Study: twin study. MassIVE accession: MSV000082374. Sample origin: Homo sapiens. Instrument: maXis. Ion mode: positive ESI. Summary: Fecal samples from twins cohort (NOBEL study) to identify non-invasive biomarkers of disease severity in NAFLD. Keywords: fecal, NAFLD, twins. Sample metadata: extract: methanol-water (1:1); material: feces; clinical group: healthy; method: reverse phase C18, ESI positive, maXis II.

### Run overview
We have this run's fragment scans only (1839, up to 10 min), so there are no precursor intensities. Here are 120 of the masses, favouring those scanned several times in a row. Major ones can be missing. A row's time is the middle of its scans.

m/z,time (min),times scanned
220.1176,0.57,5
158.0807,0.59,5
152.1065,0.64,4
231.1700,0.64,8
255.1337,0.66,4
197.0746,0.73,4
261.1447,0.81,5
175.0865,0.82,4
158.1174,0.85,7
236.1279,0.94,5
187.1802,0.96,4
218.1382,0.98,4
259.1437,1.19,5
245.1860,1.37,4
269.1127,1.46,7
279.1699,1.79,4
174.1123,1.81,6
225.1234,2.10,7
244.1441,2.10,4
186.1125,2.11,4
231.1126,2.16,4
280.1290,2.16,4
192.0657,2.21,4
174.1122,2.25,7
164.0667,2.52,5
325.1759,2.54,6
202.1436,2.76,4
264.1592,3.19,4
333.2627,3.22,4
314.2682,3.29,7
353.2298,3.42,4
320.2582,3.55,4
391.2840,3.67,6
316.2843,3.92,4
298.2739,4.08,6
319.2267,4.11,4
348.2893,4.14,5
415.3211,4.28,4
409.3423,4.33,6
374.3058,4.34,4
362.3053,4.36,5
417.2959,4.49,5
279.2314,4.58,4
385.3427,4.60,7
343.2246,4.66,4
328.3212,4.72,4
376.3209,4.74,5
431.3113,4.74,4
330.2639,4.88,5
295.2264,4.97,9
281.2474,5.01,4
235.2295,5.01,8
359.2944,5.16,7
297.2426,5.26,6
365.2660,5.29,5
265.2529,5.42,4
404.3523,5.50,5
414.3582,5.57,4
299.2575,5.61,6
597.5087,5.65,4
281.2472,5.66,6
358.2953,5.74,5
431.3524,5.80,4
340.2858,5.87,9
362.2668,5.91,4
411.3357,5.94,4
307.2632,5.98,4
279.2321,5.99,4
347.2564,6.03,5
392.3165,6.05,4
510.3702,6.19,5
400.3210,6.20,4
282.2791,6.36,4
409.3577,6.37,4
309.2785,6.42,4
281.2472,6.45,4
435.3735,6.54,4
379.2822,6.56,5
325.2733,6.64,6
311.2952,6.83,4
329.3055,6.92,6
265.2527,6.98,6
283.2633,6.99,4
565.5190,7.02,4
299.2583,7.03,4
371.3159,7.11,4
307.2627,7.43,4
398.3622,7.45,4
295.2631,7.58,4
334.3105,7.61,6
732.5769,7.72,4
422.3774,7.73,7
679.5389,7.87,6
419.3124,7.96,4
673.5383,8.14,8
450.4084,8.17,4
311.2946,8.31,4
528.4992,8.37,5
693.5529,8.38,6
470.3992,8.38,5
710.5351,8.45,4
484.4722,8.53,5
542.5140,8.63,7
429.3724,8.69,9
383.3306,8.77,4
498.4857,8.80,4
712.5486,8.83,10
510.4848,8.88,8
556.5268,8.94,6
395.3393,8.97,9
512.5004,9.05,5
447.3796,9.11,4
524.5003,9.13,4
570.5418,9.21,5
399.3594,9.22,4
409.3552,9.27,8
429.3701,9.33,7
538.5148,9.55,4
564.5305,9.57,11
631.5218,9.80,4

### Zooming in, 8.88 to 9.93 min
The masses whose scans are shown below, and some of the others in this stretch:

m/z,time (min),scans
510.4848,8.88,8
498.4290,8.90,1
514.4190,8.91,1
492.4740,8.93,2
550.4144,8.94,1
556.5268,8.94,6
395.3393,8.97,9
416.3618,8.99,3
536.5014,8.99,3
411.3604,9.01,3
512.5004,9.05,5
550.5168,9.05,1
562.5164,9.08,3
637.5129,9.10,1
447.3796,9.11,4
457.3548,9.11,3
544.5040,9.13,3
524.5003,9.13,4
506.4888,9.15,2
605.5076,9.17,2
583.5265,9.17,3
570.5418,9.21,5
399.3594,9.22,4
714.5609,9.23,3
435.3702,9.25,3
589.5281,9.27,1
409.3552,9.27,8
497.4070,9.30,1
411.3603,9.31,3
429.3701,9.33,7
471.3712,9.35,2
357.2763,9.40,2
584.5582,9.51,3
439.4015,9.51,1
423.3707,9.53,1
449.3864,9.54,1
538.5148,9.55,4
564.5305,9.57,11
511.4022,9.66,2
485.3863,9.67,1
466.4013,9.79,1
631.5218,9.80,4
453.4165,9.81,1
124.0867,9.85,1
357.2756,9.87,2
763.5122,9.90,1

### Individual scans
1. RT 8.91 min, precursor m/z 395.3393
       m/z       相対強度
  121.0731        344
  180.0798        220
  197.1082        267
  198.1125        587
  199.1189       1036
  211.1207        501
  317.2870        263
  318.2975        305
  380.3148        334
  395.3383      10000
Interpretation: Not annotated.

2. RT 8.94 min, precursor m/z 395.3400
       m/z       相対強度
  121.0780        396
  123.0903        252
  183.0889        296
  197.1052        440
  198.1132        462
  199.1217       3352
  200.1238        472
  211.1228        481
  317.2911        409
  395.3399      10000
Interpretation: Precursor loses C6H6 to 317.2911.

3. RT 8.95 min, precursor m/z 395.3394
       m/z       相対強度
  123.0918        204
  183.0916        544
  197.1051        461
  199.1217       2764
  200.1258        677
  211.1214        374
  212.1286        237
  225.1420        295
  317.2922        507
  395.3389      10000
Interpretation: Precursor loses C6H6 to 317.2922. Low-mass fragments fit 123.0918 C7H11N2+.

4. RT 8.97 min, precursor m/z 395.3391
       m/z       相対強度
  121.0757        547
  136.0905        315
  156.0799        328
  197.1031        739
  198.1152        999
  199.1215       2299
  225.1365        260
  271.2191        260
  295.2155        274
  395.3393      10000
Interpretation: Low-mass fragments fit 156.0799 C11H10N+, 121.0757 C7H9N2+.

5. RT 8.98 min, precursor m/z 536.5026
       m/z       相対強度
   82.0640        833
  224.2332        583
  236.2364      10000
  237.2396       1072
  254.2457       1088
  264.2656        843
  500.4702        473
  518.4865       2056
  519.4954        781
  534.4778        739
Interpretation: C34H66NO3+; most likely C34H65NO3 as [M+H]+. No structure assigned. Likely class: Sphingolipids. A better scan would help confirm this.

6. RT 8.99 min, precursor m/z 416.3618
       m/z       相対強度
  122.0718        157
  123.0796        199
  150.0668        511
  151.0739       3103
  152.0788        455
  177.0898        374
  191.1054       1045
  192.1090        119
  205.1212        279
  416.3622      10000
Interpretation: Ranked ion formulas (unconfirmed): C26H46N3O+ 0.09.

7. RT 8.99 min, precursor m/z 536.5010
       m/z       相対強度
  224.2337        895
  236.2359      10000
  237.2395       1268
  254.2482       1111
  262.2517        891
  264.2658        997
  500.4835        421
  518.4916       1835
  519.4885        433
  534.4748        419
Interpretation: Assigned ions: 518.4916 C34H64NO2+, 236.2359 C16H30N+. A weak lead: Cer 34:2;O2, C34H65NO3, [M+H]+.

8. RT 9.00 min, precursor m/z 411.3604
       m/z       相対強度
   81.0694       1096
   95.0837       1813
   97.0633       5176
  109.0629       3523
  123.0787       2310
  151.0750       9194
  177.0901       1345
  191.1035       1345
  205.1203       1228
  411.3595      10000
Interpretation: Low-mass fragments fit 81.0694 C6H9+.

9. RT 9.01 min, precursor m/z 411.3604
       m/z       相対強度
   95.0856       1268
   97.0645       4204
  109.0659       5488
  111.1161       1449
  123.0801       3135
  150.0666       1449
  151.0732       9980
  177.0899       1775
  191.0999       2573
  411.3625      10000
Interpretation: Ion formula probably C29H47O+. A better scan would help confirm this.

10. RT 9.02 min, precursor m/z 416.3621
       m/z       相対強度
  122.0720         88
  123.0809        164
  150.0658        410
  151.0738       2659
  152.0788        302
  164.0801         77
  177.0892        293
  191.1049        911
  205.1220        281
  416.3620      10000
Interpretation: Ranked ion formulas (unconfirmed): C26H46N3O+ 0.25. Low-mass fragments fit 123.0809 C8H11O+.

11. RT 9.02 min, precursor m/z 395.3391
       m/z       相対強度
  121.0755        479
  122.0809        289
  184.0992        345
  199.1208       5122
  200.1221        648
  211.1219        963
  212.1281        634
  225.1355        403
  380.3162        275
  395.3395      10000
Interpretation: Low-mass fragments fit 122.0809 C4H12NO3+, 121.0755 C7H9N2+.

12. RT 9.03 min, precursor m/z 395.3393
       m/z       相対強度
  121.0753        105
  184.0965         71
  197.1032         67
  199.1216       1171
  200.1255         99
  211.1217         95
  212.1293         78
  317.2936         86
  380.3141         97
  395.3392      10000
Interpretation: Ranked ion formulas (unconfirmed): C27H43N2+ 0.23. Low-mass fragments fit 121.0753 C7H9N2+.

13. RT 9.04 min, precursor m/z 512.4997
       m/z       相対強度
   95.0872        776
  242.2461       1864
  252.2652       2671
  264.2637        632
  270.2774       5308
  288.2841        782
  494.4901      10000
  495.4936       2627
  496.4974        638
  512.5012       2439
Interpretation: A weak lead: Cer 32:0;O2, C32H65NO3, [M+H]+. A better scan would help confirm this.

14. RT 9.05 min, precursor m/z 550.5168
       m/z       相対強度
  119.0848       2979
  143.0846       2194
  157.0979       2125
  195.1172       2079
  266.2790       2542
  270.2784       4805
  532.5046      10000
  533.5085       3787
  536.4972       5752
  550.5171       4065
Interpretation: Composition C35H68NO3+; not identified further. A better scan would help confirm this.

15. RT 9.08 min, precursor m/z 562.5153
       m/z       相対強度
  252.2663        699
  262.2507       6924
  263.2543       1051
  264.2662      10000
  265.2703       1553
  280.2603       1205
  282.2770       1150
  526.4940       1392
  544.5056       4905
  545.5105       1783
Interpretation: C36H68NO3+; most likely C36H67NO3 as [M+H]+. No structure assigned.

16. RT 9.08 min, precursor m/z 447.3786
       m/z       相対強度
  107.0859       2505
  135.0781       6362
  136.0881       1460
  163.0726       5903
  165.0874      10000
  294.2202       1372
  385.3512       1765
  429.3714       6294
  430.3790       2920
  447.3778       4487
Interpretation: Low-mass fragments fit 107.0859 C8H11+.

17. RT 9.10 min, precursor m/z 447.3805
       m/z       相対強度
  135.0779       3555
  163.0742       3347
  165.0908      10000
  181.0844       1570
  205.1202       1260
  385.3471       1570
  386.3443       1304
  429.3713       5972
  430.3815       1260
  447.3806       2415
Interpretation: Ion formula probably C29H51O3+.
Structure candidates for C29H50O3 [M+H]+, most likely first:
Tocopherylquinone, CC1=C(C)C(=O)C(CCC(C)(O)CCCC(C)CCCC(C)CCCC(C)C)=C(C)C1=O: 0.34
Cc1c(O)c(C)c2c(c1CO)OC(C)(CCCC(C)CCCC(C)CCCC(C)C)CC2: 0.04
13-hydroxy-alpha-tocopherol, Cc1c(C)c2c(c(C)c1O)CCC(C)(CCCC(C)CCCC(C)CCCC(C)CO)O2: 0.04
Cc1c(C)c2c(c(C)c1O)CCC(C)(CCCCCCCCCCCCCCCCO)O2: 0.04
Cc1c(C)c2c(c(C)c1O)CCC(C)(CCCC(C)CC(O)CC(C)CCCC(C)C)O2: 0.03
none of these: 0.51

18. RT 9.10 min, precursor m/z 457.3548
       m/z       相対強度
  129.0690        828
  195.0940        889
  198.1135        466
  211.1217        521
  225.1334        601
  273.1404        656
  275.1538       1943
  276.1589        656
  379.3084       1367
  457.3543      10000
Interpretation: Precursor loses C6H6 to 379.3084. Low-mass fragments fit 129.0690 C10H9+.

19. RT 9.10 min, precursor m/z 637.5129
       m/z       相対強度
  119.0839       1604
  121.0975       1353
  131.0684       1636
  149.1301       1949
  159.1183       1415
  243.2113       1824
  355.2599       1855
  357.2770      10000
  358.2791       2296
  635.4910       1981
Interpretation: Unknown.

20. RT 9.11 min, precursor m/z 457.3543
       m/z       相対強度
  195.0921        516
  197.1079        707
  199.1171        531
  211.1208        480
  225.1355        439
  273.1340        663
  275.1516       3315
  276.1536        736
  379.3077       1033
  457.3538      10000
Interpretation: Precursor loses C6H6 to 379.3077.

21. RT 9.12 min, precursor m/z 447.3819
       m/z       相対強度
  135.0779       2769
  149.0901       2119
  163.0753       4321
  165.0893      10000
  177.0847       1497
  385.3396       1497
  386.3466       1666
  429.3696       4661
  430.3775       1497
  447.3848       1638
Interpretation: Assigned product ions: 429.3696 C29H49O2+, 163.0753 C10H11O2+. Ion formula probably C29H51O3+. Much of the strong signal is not assigned to this ion.

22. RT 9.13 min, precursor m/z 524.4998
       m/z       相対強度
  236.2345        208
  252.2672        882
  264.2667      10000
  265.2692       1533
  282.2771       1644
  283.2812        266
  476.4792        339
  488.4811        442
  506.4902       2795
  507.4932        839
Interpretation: Probably Cer 33:1;O2, C33H65NO3, as [M+H]+.

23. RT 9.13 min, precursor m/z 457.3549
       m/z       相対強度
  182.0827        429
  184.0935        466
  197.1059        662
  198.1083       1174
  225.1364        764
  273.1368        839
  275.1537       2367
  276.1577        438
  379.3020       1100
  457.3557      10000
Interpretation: No annotation.

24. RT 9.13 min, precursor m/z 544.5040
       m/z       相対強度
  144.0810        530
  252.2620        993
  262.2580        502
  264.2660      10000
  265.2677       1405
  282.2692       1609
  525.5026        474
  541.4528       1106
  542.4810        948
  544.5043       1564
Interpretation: Elutes with scan 15, and the two masses fit one molecule, C36H67NO3, as [M+H]+ there and [M+H-H2O]+ here. So this ion is probably C36H66NO2+.

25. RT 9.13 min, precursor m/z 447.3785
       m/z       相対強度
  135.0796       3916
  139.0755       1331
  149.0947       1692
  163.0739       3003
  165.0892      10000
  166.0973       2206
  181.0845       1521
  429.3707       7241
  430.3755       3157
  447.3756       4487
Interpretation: Ranked ion formulas (unconfirmed): C27H52NaO3+ 0.08.

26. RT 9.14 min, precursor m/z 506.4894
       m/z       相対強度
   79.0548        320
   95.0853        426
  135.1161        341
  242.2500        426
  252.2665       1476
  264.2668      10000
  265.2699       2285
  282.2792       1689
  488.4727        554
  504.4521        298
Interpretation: Elutes with scan 22, and together they fit one molecule, C33H65NO3, as [M+H]+ there and [M+H-H2O]+ here. A weak lead: Cer 33:1;O2, C33H65NO3, [M+H-H2O]+.

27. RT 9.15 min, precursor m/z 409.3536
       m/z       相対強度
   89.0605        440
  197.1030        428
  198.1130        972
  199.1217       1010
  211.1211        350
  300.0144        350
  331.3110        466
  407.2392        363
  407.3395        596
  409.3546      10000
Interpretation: Low-mass fragments fit 89.0605 C4H9O2+. Commonly read as 89.0605 (polyethylene glycol unit), though other structures fit.

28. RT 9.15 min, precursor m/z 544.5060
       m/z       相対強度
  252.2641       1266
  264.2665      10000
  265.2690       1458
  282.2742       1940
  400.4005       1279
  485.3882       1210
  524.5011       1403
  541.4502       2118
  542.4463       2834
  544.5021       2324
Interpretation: Appears at about the same time as scan 15, and the two masses fit one molecule, C36H67NO3, as [M+H]+ there and [M+H-H2O]+ here. So this ion is probably C36H66NO2+.

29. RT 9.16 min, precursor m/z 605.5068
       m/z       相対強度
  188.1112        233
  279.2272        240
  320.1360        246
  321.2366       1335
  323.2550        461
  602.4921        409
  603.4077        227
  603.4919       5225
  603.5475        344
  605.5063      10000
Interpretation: Ion formula probably C36H70NaO5+. This ion alone may not settle the call.

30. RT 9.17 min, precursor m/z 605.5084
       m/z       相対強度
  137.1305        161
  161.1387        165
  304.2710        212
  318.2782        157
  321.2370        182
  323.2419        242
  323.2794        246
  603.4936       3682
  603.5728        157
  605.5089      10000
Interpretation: Ion formula probably C36H70NaO5+. This ion alone may not settle the call.

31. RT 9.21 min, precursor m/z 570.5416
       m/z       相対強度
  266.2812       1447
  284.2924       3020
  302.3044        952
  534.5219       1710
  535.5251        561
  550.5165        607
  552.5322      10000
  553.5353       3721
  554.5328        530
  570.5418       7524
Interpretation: A weak lead: Cer 35:0;O3, C35H71NO4, [M+H]+.

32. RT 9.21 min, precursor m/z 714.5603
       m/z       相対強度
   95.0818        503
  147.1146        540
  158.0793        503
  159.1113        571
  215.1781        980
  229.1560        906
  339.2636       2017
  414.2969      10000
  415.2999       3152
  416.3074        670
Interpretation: Ion formula probably C44H76NO6+. A better scan would help confirm this.

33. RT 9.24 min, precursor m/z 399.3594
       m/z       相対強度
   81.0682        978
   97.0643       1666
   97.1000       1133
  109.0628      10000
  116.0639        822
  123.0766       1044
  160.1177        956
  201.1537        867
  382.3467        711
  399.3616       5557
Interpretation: Composition C28H47O+; not identified further. A better scan would help confirm this. Much of the strong signal is not assigned to this ion.

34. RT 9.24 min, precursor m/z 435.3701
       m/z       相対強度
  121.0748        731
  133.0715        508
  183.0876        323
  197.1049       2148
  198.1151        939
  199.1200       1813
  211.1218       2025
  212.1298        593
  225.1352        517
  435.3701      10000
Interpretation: Unknown.

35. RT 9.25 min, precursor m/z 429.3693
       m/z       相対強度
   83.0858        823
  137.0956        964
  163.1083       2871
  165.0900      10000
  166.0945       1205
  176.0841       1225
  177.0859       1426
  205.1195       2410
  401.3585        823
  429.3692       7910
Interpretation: Ion formula probably C29H49O2+. A better scan would help confirm this.

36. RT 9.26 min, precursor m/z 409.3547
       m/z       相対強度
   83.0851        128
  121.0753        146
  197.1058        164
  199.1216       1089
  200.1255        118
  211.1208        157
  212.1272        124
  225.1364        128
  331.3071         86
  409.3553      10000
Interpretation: Low-mass fragments fit 121.0753 C7H9N2+, 83.0851 C6H11+.

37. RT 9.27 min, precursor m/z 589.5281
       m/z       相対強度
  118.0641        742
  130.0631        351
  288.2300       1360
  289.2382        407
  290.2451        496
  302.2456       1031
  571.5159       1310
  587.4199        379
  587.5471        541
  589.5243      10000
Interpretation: Precursor loses H2O to 571.5159. Low-mass fragments fit 118.0641 C8H8N+.

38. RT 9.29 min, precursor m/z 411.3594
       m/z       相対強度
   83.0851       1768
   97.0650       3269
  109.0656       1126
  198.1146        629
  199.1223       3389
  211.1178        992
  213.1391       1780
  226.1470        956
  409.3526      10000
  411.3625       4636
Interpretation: Ion formula probably C29H47O+. A better scan would help confirm this. Much of the strong signal is not assigned to this ion.

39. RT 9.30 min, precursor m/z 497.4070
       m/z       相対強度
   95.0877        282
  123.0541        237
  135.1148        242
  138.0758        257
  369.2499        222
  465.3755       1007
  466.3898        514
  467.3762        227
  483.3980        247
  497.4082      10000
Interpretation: No annotation.

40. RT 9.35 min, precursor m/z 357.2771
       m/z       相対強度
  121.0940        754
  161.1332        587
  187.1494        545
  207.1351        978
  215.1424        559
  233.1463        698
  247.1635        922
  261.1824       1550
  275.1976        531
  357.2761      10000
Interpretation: Composition C24H37O2+; not identified further. A better scan would help confirm this.

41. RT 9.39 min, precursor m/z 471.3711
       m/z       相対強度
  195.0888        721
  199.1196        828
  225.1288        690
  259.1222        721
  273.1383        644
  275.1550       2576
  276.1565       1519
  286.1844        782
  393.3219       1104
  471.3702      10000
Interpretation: Precursor loses C6H6 to 393.3219.

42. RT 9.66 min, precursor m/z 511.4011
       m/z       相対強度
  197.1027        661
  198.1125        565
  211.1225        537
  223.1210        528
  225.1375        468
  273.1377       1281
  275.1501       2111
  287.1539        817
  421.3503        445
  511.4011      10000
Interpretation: Unknown.

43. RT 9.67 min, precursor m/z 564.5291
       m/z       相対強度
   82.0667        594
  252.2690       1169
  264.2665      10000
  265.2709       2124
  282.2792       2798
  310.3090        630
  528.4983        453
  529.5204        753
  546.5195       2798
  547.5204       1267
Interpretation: A weak lead: Cer 36:2;O2, C36H69NO3, [M+H]+.

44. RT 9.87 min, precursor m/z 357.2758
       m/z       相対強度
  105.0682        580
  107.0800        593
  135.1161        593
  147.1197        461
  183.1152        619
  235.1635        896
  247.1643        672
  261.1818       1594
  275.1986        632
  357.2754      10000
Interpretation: Composition C24H37O2+; not identified further. A better scan would help confirm this.

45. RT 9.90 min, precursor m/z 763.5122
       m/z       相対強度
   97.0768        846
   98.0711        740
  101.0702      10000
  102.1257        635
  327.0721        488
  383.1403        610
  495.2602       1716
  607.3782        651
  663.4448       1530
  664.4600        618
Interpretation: Low-mass fragments fit 101.0702 C4H9N2O+, 97.0768 C5H9N2+.

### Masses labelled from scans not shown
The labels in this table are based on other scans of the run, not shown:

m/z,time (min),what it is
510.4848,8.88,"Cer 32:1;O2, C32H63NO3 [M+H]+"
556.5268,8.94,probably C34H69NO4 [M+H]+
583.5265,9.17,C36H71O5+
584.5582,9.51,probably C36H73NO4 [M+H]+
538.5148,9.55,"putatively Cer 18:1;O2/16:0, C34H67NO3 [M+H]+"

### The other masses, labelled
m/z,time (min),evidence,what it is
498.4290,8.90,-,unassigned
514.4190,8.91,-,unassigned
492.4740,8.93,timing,probably [M+H-H2O]+ of the molecule that gives 510.4848 (Cer 32:1;O2)
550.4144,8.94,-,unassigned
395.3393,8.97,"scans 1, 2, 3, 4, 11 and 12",unassigned
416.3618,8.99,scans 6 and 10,unassigned
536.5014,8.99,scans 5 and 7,"tentatively Cer 34:2;O2, C34H65NO3 [M+H]+"
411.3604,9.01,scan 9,tentatively C29H47O+
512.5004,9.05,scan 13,"tentatively Cer 32:0;O2, C32H65NO3 [M+H]+"
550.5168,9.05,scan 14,probably C35H68NO3+
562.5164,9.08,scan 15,probably C36H67NO3 [M+H]+
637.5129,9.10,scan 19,unassigned
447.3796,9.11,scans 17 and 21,tentatively C29H51O3+
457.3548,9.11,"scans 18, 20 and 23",unassigned
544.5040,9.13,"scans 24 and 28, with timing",probably [M+H-H2O]+ of the molecule that gives 562.5164 (C36H67NO3)
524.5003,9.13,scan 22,"likely Cer 33:1;O2, C33H65NO3 [M+H]+"
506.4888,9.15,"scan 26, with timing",probably [M+H-H2O]+ of the molecule that gives 524.5003 (likely Cer 33:1;O2)
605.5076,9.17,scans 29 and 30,tentatively C36H70NaO5+
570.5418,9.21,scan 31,"tentatively Cer 35:0;O3, C35H71NO4 [M+H]+"
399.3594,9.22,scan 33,probably C28H47O+ (the spectrum may be mixed)
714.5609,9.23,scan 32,tentatively C44H76NO6+
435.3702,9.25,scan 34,unassigned
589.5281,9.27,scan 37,unassigned
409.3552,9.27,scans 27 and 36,unassigned
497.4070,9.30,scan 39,unassigned
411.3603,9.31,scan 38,tentatively C29H47O+ (the spectrum may be mixed)
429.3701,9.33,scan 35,tentatively C29H49O2+
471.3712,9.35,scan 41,unassigned
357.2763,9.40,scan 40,probably C24H37O2+
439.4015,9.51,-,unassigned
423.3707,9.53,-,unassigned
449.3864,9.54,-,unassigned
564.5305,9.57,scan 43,"tentatively Cer 36:2;O2, C36H69NO3 [M+H]+"
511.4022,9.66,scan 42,unassigned
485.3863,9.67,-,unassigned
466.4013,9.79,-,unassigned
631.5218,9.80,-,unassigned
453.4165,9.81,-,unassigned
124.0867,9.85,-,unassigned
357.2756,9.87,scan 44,probably C24H37O2+
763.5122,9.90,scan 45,unassigned

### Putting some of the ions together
- At 8.88 min, 2 masses probably come from one molecule, Cer 32:1;O2 (C32H63NO3): 510.4848 [M+H]+ and 492.4740 [M+H-H2O]+.
- At 9.08 min, 2 masses probably come from one molecule, C36H67NO3: 562.5164 [M+H]+ and 544.5040 [M+H-H2O]+.
- At 9.13 min, 2 masses probably come from one molecule, likely Cer 33:1;O2 (C33H65NO3): 524.5003 [M+H]+ and 506.4888 [M+H-H2O]+.